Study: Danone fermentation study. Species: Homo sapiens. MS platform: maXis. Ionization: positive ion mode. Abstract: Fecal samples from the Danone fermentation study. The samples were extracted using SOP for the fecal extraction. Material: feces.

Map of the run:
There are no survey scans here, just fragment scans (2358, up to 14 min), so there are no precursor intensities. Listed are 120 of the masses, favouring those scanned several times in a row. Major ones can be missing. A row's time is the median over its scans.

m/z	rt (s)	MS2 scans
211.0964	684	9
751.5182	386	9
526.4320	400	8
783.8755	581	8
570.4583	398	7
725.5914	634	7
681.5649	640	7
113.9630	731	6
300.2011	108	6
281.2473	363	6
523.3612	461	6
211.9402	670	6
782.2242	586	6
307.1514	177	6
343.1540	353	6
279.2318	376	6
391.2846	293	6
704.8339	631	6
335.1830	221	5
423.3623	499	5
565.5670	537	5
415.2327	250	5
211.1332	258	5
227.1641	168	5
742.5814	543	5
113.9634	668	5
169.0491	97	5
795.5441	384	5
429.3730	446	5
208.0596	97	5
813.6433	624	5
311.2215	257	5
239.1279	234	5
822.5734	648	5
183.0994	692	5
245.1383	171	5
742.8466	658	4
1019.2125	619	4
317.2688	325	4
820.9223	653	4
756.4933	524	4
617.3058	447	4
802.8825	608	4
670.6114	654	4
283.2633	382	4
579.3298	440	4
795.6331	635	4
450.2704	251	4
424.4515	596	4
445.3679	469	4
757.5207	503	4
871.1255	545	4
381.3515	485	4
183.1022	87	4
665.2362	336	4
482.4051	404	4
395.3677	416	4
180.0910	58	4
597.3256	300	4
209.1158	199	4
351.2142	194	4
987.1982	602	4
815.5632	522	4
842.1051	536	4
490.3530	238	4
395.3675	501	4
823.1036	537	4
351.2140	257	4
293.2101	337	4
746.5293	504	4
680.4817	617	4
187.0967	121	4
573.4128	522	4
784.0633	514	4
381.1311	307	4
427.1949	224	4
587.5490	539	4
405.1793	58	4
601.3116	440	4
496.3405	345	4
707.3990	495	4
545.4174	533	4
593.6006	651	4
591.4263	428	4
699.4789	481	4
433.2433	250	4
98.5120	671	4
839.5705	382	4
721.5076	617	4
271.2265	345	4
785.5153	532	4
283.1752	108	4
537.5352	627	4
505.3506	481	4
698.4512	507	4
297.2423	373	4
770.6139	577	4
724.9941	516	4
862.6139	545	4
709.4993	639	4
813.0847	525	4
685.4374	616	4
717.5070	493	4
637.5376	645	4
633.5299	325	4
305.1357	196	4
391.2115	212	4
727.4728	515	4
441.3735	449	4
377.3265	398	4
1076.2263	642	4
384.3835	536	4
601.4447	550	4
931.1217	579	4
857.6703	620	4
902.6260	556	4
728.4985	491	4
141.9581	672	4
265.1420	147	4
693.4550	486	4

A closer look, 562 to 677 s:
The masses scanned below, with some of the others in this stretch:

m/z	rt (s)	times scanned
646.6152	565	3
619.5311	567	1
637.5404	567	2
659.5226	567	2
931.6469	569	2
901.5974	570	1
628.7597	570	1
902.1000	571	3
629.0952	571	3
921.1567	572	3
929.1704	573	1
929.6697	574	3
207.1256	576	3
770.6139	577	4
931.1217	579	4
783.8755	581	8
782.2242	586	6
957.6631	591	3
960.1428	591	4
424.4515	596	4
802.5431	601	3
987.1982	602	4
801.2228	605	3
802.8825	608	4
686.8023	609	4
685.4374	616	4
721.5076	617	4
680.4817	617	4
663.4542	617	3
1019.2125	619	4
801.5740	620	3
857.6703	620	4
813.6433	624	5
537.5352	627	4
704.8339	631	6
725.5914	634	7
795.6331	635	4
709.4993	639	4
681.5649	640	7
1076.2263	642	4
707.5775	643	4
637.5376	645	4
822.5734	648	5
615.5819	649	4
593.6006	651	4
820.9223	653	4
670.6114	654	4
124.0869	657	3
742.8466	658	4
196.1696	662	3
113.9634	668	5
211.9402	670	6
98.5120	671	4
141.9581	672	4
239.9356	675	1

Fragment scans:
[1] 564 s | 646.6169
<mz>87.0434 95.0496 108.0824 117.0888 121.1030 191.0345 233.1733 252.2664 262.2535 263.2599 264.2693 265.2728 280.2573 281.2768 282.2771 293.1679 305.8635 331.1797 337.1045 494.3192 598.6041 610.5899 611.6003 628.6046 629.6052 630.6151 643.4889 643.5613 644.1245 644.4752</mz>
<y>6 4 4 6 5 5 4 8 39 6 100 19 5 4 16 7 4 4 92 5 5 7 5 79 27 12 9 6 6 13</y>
Lipid: Cer 42:3;O2 (C42H79NO3, [M+H]+). Only the total of carbons and double bonds is known.
Fragment ions:
  m/z 628.6046 C42H78NO2+
  m/z 610.5899 C42H76NO+
  m/z 264.2693 C18H34N+
  m/z 262.2535 C18H32N+
  m/z 95.0496 C6H7O+
  m/z 87.0434 C4H7O2+

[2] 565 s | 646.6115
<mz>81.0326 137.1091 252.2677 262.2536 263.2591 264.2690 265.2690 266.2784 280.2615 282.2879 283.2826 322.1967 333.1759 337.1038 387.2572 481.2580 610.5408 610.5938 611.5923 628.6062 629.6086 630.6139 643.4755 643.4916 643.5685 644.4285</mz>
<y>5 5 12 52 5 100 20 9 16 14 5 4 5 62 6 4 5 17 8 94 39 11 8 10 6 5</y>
Likely formula C42H79NO3 ([M+H]+, ion C42H80NO3+). This scan alone may not settle the call. Confidence 0.73.
Fragment ions:
  m/z 610.5938 C42H76NO+
  m/z 264.2690 C18H34N+
  m/z 262.2536 C18H32N+
  m/z 252.2677 C17H34N+
  m/z 81.0326 C5H5O+

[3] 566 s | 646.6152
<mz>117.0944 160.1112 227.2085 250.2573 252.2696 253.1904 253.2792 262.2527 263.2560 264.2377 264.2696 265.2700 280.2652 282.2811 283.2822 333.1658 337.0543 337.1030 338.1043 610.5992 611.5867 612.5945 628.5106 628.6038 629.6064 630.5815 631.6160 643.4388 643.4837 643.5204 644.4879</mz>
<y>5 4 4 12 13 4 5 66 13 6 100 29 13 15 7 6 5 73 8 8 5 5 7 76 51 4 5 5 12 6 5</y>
Lipid: Cer 42:3;O2 (C42H79NO3, [M+H]+). Sum composition; the individual chains are not resolved.
Fragment ions:
  m/z 630.5815 C41H76NO3+
  m/z 629.6064 C42H79NO2+•
  m/z 628.6038 C42H78NO2+
  m/z 264.2696 C18H34N+
  m/z 262.2527 C18H32N+
  m/z 252.2696 C17H34N+
  m/z 160.1112 C11H14N+

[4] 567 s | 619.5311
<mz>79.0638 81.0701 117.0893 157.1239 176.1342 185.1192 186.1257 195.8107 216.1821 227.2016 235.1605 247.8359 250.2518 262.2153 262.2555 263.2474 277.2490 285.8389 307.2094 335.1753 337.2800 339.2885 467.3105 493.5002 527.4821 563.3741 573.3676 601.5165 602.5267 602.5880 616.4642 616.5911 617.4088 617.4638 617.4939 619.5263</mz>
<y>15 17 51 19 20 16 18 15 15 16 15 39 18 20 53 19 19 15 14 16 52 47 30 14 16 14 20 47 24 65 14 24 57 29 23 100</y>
Best ion formula, uncertain: C39H71O5+.

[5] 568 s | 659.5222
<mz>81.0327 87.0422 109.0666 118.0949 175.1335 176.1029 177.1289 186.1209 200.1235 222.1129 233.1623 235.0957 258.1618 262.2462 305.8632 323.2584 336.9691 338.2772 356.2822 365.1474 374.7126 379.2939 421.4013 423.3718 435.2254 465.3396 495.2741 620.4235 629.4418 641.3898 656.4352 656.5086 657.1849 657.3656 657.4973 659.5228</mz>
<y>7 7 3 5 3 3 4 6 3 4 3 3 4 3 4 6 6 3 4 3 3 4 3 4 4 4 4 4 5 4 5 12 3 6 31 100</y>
Best ion formula, uncertain: C39H72NaO6+. This ion alone may not settle the call.

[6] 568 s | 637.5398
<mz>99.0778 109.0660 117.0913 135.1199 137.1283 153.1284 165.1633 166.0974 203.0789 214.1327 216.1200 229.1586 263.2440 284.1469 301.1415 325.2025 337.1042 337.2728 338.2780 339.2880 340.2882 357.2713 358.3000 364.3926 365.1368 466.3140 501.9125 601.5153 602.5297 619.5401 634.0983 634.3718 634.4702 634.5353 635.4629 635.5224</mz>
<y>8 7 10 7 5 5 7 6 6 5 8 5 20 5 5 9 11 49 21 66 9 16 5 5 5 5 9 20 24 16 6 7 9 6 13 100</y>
Best ion formula, uncertain: C39H73O6+.

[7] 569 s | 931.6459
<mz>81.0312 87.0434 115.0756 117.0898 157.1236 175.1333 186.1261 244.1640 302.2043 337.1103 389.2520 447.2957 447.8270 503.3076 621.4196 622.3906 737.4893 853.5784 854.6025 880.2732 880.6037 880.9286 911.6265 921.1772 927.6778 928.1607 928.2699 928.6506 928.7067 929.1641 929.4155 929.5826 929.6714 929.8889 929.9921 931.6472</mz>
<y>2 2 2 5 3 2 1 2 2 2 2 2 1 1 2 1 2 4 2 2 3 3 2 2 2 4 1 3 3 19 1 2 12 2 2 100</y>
Small ions: 115.0756 C6H11O2+, 87.0434 C4H7O2+.

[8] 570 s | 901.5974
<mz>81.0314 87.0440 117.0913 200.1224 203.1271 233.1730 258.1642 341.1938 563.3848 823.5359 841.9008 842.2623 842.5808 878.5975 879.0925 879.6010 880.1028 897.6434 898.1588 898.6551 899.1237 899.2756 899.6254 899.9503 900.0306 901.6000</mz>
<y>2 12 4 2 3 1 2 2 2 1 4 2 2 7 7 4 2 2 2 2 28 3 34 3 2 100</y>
Small ions: 117.0913 C6H13O2+, 87.0440 C4H7O2+.

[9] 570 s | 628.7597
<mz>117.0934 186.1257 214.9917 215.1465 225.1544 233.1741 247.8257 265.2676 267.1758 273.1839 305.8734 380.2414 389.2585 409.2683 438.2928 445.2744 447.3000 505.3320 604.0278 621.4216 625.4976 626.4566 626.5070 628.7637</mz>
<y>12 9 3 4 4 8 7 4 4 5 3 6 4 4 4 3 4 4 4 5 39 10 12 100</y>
Reads as inorganic or metal-containing ion. This scan alone may not settle the call. Confidence 0.73.

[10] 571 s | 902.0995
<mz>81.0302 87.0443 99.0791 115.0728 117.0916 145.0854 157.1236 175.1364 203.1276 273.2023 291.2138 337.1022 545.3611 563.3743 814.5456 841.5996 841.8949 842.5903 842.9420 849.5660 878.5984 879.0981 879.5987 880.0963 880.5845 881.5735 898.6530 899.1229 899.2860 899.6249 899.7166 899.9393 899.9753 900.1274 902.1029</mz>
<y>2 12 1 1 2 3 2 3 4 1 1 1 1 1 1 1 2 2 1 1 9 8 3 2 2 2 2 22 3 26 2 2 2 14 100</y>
Small ions: 117.0916 C6H13O2+, 87.0443 C4H7O2+.

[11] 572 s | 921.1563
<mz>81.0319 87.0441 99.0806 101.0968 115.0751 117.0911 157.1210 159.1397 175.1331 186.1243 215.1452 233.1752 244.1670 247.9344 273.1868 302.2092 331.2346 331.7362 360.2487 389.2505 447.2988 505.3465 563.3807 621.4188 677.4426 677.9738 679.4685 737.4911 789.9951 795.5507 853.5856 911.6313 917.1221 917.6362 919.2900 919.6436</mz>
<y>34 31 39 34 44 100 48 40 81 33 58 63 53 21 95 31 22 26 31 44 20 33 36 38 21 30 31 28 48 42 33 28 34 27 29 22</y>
Small ions: 117.0911 C6H13O2+, 101.0968 C6H13O+, 99.0806 C6H11O+, 87.0441 C4H7O2+.

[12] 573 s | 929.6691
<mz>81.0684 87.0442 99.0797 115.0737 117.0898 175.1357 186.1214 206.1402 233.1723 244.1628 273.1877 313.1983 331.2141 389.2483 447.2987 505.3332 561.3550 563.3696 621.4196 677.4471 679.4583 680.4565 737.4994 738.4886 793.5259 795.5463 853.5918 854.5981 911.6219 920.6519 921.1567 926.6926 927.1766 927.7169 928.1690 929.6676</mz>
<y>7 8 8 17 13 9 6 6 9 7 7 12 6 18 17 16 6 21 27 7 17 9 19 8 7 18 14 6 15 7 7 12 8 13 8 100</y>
Small ions: 87.0442 C4H7O2+.

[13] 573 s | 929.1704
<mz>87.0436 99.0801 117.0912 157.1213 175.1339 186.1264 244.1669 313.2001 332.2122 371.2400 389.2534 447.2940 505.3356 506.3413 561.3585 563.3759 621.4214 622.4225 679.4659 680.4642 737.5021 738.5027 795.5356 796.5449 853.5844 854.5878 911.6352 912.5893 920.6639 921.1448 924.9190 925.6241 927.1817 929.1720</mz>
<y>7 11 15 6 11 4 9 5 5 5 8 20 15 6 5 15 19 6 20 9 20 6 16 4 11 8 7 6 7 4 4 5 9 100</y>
Small ions: 117.0912 C6H13O2+, 87.0436 C4H7O2+.

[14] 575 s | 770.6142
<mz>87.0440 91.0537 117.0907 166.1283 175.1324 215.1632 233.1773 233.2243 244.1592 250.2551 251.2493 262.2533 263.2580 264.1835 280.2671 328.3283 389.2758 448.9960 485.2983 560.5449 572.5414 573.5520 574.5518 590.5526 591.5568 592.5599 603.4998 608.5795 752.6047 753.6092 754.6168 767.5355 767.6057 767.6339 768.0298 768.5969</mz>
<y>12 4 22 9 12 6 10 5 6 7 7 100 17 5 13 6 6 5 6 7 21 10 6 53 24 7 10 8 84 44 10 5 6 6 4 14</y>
Likely formula C44H83NO9 ([M+H]+, ion C44H84NO9+). Confidence 0.97.
Fragment ions:
  m/z 753.6092 C44H83NO8+•
  m/z 752.6047 C44H82NO8+
  m/z 608.5795 C42H74NO+
  m/z 590.5526 C38H72NO3+
  m/z 572.5414 C38H70NO2+
  m/z 262.2533 C18H32N+
  m/z 233.1773 C15H23NO+•
  m/z 215.1632 C12H23O3+
  m/z 175.1324 C9H19O3+
  m/z 117.0907 C6H13O2+
  m/z 91.0537 C7H7+
  m/z 87.0440 C4H7O2+

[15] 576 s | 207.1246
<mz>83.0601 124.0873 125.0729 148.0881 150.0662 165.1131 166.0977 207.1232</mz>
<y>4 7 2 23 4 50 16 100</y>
The ion is C10H15N4O+. Confidence 1.00.
Fragment ions:
  m/z 207.1232 precursor
  m/z 166.0977 C8H12N3O+
  m/z 165.1131 C8H13N4+
  m/z 150.0662 C7H8N3O+
  m/z 124.0873 C6H10N3+
  m/z 83.0601 C4H7N2+

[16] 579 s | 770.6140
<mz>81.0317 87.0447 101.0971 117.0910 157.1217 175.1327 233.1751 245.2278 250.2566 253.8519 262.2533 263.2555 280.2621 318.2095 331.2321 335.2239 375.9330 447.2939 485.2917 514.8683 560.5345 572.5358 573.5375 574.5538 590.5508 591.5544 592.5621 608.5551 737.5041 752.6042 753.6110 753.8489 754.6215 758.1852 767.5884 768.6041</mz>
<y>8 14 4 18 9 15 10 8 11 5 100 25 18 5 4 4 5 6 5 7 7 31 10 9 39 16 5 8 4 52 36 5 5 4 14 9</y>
Likely formula C44H83NO9 ([M+H]+, ion C44H84NO9+). Confidence 0.97. Likely class: Sphingolipids.
Fragment ions:
  m/z 753.6110 C44H83NO8+•
  m/z 752.6042 C44H82NO8+
  m/z 590.5508 C38H72NO3+
  m/z 574.5538 C38H72NO2+
  m/z 447.2939 C23H43O8+
  m/z 280.2621 C18H34NO+
  m/z 262.2533 C18H32N+
  m/z 233.1751 C12H25O4+
  m/z 175.1327 C9H19O3+
  m/z 157.1217 C9H17O2+
  m/z 117.0910 C6H13O2+
  m/z 87.0447 C4H7O2+

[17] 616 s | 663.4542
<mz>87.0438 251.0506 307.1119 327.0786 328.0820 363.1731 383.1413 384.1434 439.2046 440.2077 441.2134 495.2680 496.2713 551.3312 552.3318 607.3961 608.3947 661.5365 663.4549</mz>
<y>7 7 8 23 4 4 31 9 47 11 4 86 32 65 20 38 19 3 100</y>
Neutral formula C42H63O4P ([M+H]+); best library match Tris(2,4-di-tert-butylphenyl)phosphate, SMILES CC(C)(C)c1ccc(OP(=O)(Oc2ccc(C(C)(C)C)cc2C(C)(C)C)Oc2ccc(C(C)(C)C)cc2C(C)(C)C)c(C(C)(C)C)c1.
Fragment ions:
  m/z 663.4549 precursor
  m/z 551.3312 C34H48O4P+
  m/z 495.2680 C30H40O4P+
  m/z 439.2046 C26H32O4P+
  m/z 383.1413 C22H24O4P+

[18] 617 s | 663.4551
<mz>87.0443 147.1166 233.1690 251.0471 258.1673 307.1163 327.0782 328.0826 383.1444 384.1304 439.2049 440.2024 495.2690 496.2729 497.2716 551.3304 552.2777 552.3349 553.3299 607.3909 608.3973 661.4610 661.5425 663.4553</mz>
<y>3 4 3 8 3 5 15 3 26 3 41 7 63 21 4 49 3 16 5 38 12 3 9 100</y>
C42H63O4P, seen as [M+H]+. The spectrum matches Tris(2,4-di-tert-butylphenyl)phosphate, CC(C)(C)c1ccc(OP(=O)(Oc2ccc(C(C)(C)C)cc2C(C)(C)C)Oc2ccc(C(C)(C)C)cc2C(C)(C)C)c(C(C)(C)C)c1 (MSI level 2). (Organic acids and derivatives / Organic phosphoric acids and derivatives).
Fragment ions:
  m/z 663.4553 precursor
  m/z 607.3909 C38H56O4P+
  m/z 551.3304 C34H48O4P+
  m/z 439.2049 C26H32O4P+
  m/z 327.0782 C18H16O4P+

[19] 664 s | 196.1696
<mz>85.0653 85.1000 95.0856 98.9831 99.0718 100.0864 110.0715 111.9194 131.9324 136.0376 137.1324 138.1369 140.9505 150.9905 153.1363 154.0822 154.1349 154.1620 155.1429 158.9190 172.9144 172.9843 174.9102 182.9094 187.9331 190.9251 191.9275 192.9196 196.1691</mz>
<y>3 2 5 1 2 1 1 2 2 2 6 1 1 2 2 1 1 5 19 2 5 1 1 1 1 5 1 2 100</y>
The ion is C12H22NO+. Confidence 0.94.
Fragment ions:
  m/z 196.1691 precursor
  m/z 155.1429 C10H19O+
  m/z 137.1324 C10H17+
  m/z 95.0856 C7H11+
  m/z 85.0653 C5H9O+

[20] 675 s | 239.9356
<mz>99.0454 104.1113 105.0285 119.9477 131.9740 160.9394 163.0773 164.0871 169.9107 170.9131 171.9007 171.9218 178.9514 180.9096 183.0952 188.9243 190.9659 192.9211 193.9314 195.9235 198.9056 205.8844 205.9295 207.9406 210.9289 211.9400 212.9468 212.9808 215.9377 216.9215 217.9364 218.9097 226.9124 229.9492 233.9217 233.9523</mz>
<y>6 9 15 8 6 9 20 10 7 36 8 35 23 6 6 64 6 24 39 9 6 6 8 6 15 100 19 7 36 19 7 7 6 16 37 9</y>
Reads as inorganic or metal-containing ion. Confidence 0.65.

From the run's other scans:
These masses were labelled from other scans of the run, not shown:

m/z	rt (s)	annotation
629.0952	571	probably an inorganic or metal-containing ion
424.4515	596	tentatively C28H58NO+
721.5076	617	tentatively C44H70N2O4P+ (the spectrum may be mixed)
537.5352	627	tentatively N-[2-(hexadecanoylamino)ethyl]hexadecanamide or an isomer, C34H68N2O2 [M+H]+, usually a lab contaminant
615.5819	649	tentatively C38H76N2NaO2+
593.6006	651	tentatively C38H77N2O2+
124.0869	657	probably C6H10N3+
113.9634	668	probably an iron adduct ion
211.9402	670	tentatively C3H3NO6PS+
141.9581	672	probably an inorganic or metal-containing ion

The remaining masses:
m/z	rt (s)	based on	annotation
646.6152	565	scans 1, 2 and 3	Cer 42:3;O2, C42H79NO3 [M+H]+
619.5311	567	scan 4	tentatively C39H71O5+
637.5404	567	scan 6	tentatively C39H73O6+
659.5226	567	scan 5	tentatively C39H72NaO6+
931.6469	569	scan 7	unknown
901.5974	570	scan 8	unknown
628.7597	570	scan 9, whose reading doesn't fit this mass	unknown
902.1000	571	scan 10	unknown
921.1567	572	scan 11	unknown
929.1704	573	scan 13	unknown
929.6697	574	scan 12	unknown
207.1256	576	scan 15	C10H15N4O+
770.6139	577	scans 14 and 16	probably C44H83NO9 [M+H]+
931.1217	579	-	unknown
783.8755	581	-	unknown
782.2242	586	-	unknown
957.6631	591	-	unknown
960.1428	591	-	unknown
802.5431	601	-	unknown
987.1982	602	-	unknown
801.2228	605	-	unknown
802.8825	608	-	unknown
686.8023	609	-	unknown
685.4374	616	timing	probably [M+Na]+ of the molecule that gives 663.4542 (putatively Tris(2,4-di-tert-butylphenyl)phosphate), usually a lab contaminant
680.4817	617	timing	probably [M+NH4]+ of the molecule that gives 663.4542 (putatively Tris(2,4-di-tert-butylphenyl)phosphate), usually a lab contaminant
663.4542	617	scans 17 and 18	putatively Tris(2,4-di-tert-butylphenyl)phosphate, C42H63O4P [M+H]+, usually a lab contaminant
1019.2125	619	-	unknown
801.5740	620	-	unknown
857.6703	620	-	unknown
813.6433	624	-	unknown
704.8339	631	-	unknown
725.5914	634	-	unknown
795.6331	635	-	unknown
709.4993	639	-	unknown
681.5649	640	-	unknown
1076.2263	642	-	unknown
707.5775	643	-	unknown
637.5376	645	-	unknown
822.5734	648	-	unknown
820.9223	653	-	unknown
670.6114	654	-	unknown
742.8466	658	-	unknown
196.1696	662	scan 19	C12H22NO+
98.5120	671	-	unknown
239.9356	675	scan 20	probably an inorganic or metal-containing ion

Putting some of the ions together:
- At 617 s, 3 masses probably come from one molecule, putatively Tris(2,4-di-tert-butylphenyl)phosphate (C42H63O4P), usually a lab contaminant: 663.4542 [M+H]+, 685.4374 [M+Na]+ and 680.4817 [M+NH4]+.